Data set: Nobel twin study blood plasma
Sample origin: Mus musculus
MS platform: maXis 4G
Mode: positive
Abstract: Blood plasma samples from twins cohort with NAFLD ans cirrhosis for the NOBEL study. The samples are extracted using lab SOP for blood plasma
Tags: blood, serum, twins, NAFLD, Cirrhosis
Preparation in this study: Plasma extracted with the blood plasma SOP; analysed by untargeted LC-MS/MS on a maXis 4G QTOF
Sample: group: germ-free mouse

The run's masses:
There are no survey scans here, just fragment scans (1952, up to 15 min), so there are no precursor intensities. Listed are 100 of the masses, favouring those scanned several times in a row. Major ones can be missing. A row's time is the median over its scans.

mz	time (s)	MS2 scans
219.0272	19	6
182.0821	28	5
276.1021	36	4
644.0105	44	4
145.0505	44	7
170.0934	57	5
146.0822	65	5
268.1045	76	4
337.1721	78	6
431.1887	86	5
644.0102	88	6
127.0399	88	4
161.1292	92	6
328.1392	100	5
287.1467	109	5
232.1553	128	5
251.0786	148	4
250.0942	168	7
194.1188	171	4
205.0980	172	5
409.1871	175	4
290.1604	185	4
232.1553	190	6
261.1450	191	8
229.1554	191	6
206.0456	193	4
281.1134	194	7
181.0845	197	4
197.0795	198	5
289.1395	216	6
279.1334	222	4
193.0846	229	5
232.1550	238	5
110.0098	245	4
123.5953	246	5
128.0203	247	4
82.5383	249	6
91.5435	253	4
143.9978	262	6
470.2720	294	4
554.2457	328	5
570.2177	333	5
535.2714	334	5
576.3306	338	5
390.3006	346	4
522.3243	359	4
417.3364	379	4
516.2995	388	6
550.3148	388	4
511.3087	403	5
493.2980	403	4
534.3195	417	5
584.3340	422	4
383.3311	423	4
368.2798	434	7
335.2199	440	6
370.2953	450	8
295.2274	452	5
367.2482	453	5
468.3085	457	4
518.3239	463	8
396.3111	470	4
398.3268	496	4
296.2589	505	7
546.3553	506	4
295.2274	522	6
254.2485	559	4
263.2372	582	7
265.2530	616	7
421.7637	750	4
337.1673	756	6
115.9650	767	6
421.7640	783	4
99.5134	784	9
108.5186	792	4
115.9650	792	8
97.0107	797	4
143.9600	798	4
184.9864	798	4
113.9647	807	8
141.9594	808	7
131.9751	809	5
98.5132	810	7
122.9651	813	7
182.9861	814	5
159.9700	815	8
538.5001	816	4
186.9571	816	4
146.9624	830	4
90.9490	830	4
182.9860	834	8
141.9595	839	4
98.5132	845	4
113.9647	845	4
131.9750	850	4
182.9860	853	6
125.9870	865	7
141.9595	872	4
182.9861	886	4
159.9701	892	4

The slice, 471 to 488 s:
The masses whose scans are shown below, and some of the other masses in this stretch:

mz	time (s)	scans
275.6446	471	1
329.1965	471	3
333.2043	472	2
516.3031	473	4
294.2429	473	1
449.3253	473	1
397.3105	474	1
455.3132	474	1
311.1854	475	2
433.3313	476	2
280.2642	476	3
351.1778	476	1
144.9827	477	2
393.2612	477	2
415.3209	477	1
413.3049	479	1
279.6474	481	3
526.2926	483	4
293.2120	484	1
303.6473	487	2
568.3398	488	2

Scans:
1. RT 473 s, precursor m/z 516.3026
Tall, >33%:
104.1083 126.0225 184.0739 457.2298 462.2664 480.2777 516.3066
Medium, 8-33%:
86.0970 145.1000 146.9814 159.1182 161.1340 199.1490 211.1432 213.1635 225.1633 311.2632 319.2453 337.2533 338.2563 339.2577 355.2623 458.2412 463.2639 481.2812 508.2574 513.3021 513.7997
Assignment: Small ions: 161.1340 C12H17+, 159.1182 C12H15+, 104.1083 C5H14NO+, 86.0970 C5H12N+. Often a marker: 104.1083 (choline); isomers are possible. No confident formula. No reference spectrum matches.

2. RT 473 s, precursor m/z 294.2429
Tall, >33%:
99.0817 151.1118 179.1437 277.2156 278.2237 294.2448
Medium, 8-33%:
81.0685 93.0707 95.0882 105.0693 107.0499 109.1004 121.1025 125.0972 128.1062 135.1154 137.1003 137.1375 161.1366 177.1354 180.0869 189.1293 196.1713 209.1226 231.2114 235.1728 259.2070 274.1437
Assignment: The ion is C18H32NO2+.

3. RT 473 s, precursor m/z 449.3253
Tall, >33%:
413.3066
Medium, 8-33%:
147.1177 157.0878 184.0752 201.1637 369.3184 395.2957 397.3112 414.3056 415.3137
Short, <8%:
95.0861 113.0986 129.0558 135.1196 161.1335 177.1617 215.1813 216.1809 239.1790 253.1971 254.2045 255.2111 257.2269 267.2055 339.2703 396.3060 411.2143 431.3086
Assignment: C27H45O5+; most likely C27H44O5 as [M+H]+. No structure assigned.
Annotated peaks:
  95.0861: C7H11+
  129.0558: C6H9O3+
  147.1177: C11H15+
  157.0878: C8H13O3+
  161.1335: C12H17+
  215.1813: C16H23+
  255.2111: C19H27+ (C8H18O5 lost)
  257.2269: C19H29+ (C8H16O5 lost)
  339.2703: C24H35O+
  369.3184: C26H41O+ (CH4O4 lost)
  395.2957: C27H39O2+ (3 H2O lost)
  413.3066: C27H41O3+ (2 H2O lost)
Structure candidates, most likely first:
  CC(CCC(O)C(C)C(=O)O)C1CCC2C3C(O)CC4CC(O)CCC4(C)C3CC(O)C12C as [M+H-H2O]+ 0.07
  CC(CCC(O)C(C)C(=O)O)C1CCC2C3C(O)C=C4CC(O)CCC4(C)C3CCC12C as [M+H]+ 0.05
  none of these 0.88

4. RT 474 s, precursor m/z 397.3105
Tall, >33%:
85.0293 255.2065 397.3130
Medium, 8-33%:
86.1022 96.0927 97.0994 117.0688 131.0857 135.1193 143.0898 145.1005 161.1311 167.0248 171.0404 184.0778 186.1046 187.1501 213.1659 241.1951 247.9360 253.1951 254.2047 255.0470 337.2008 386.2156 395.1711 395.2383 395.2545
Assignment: Best ion formula, uncertain: C27H41O2+.

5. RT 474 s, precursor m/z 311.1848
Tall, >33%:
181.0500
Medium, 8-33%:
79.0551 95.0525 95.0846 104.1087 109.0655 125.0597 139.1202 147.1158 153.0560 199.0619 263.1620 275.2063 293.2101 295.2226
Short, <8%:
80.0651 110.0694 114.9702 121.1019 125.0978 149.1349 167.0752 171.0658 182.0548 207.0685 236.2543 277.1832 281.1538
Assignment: Best ion formula, uncertain: C17H27O5+.
Annotated peaks:
  79.0551: C6H7+
  109.0655: C7H9O+
  121.1019: C9H13+ (C8H14O5 lost)
  125.0597: C7H9O2+ (C10H18O3 lost)
  125.0978: C8H13O+ (C9H14O4 lost)
  153.0560: C8H9O3+ (C9H18O2 lost)
  171.0658: C8H11O4+ (C9H16O lost)
  181.0500: C9H9O4+ (C8H18O lost)
  199.0619: C9H11O5+ (C8H16 lost)

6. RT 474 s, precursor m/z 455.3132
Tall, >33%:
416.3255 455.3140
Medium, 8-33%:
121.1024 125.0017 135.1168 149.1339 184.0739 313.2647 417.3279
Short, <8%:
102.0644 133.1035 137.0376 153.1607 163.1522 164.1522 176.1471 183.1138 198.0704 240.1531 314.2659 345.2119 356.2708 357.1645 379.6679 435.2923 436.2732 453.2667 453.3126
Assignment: Small ions: 149.1339 C11H17+, 121.1024 C9H13+. No confident formula. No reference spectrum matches.

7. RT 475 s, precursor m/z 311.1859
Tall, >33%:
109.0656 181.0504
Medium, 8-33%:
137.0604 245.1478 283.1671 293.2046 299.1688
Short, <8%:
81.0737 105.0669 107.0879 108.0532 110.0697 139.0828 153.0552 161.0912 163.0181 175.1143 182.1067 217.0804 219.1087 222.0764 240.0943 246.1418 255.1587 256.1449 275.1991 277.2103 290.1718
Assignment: Best ion formula, uncertain: C17H27O5+.
Annotated peaks:
  109.0656: C7H9O+
  137.0604: C8H9O2+ (C9H18O3 lost)
  153.0552: C8H9O3+ (C9H18O2 lost)
  181.0504: C9H9O4+ (C8H18O lost)

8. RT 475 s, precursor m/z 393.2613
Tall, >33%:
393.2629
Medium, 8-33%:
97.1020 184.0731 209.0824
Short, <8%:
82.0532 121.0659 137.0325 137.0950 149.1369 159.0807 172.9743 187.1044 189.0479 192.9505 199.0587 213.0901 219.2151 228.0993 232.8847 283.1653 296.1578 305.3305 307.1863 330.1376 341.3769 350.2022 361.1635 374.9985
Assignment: Small ions: 121.0659 C8H9O+, 97.1020 C7H13+. No confident formula. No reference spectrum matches.

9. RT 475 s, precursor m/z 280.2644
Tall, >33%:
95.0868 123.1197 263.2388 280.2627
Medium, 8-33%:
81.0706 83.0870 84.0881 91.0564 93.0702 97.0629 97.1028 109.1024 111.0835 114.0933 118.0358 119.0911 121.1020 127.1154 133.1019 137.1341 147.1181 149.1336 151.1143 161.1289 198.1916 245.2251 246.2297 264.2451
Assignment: Mass differences fit NH3 to 263.2388. Small ions: 149.1336 C11H17+, 137.1341 C10H17+, 121.1020 C9H13+, 109.1024 C8H13+, 95.0868 C7H11+, 93.0702 C7H9+, 83.0870 C6H11+, 81.0706 C6H9+. No confident formula. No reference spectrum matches.

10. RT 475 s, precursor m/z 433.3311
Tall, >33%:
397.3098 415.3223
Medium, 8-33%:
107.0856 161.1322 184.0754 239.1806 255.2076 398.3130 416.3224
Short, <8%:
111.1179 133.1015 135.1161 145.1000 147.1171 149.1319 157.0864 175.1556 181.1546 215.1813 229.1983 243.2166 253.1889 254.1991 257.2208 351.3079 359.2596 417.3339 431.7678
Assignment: The ion is C27H45O4+.

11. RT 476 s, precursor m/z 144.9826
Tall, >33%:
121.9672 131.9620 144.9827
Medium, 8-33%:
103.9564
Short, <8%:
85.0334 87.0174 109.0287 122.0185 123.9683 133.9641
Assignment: Likely inorganic or metal-containing ion.

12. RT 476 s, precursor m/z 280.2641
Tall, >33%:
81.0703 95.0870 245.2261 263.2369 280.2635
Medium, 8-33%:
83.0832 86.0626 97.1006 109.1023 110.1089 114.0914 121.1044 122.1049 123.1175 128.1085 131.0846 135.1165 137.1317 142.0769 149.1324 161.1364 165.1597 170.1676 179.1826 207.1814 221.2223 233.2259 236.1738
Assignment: Small ions: 128.1085 C7H14NO+, 123.1175 C9H15+, 109.1023 C8H13+, 95.0870 C7H11+, 81.0703 C6H9+. No confident formula. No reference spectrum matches.

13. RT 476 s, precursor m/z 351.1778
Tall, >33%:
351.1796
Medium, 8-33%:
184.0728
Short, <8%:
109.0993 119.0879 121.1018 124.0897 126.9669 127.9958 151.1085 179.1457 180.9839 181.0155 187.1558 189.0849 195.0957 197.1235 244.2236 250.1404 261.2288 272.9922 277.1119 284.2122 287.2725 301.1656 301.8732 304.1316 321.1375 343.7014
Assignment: Small ions: 151.1085 C5H15N2O3+, 121.1018 C9H13+. No confident formula. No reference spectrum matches.

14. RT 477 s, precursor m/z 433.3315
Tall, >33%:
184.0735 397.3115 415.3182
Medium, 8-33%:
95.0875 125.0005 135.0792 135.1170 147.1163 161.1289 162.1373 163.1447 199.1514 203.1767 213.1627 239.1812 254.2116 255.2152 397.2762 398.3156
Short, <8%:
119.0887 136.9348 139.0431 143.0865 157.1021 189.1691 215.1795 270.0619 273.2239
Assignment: Mass differences fit 2 H2O to 397.3115. Small ions: 163.1447 C7H19N2O2+, 157.1021 C12H13+, 143.0865 C11H11+, 135.1170 C10H15+. No confident formula. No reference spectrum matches.

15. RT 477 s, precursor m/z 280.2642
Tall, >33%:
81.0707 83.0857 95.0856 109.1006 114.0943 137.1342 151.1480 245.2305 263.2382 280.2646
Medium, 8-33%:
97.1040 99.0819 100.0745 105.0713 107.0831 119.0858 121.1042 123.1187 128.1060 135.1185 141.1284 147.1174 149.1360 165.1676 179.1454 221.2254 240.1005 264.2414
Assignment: Best ion formula, uncertain: C18H34NO+.

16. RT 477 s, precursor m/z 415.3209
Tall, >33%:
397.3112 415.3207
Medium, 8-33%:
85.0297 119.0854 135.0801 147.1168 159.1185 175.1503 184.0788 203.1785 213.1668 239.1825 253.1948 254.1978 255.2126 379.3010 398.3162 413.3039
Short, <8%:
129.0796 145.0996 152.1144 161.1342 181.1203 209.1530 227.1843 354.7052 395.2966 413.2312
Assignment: Mass differences fit 2 H2O to 379.3010. Ranked ion formulas (unconfirmed): C27H43O3+, score 0.95. Under C27H43O3+: fragment formulas: 397.3112 C27H41O2+, 379.3010 C27H39O+, 255.2126 C19H27+, 175.1503 C13H19+, 161.1342 C12H17+, 159.1185 C12H15+, 119.0854 C9H11+, 85.0297 C4H5O2+. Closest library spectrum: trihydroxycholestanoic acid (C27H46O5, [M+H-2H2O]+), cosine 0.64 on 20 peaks; too weak to name it.

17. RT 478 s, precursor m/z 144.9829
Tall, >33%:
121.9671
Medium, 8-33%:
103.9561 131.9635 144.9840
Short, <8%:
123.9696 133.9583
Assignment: Likely inorganic or metal-containing ion.

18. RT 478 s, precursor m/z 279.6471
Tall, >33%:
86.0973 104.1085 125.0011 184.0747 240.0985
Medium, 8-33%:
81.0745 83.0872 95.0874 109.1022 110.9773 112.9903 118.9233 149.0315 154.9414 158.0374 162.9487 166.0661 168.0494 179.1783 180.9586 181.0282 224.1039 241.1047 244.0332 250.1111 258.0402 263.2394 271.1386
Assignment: No confident formula. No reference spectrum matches.

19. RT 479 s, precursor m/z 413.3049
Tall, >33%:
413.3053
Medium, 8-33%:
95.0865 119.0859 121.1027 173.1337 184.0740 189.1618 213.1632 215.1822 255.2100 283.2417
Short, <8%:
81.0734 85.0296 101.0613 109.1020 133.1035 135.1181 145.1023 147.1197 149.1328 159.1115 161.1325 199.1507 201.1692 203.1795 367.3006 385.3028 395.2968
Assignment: Mass differences fit H2O to 395.2968, CH2O2 to 367.3006. Small ions: 173.1337 C13H17+, 149.1328 C11H17+, 145.1023 C11H13+, 135.1181 C10H15+, 121.1027 C9H13+, 119.0859 C9H11+, 109.1020 C8H13+, 95.0865 C7H11+, 85.0296 C4H5O2+. No confident formula. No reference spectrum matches.

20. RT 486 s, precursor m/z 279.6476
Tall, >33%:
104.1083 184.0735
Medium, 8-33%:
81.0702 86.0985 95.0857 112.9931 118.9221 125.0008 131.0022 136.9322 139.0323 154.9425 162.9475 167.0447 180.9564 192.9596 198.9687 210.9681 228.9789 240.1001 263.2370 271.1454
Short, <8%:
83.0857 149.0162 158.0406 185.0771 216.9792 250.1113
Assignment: No confident formula. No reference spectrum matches.

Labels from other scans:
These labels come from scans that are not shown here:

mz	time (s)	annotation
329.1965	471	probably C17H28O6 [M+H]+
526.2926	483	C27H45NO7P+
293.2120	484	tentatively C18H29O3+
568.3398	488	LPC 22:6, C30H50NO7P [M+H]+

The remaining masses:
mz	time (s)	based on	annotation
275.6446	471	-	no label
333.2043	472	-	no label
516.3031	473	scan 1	no label
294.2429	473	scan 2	probably C18H32NO2+
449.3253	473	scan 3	probably C27H44O5 [M+H]+
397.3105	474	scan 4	tentatively C27H41O2+
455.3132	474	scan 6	no label
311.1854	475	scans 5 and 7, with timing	probably [M+H-H2O]+ of the molecule that gives 329.1965 (C17H28O6)
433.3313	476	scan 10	probably C27H45O4+
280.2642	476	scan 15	tentatively C18H34NO+
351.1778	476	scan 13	no label
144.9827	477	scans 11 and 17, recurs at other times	probably an inorganic or metal-containing ion (perhaps background, or a peak's tail)
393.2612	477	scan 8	no label
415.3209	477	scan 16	no label
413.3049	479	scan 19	no label
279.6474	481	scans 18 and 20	no label
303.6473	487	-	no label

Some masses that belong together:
- At 471 s, 2 masses probably come from one molecule, C17H28O6: 329.1965 [M+H]+ and 311.1854 [M+H-H2O]+.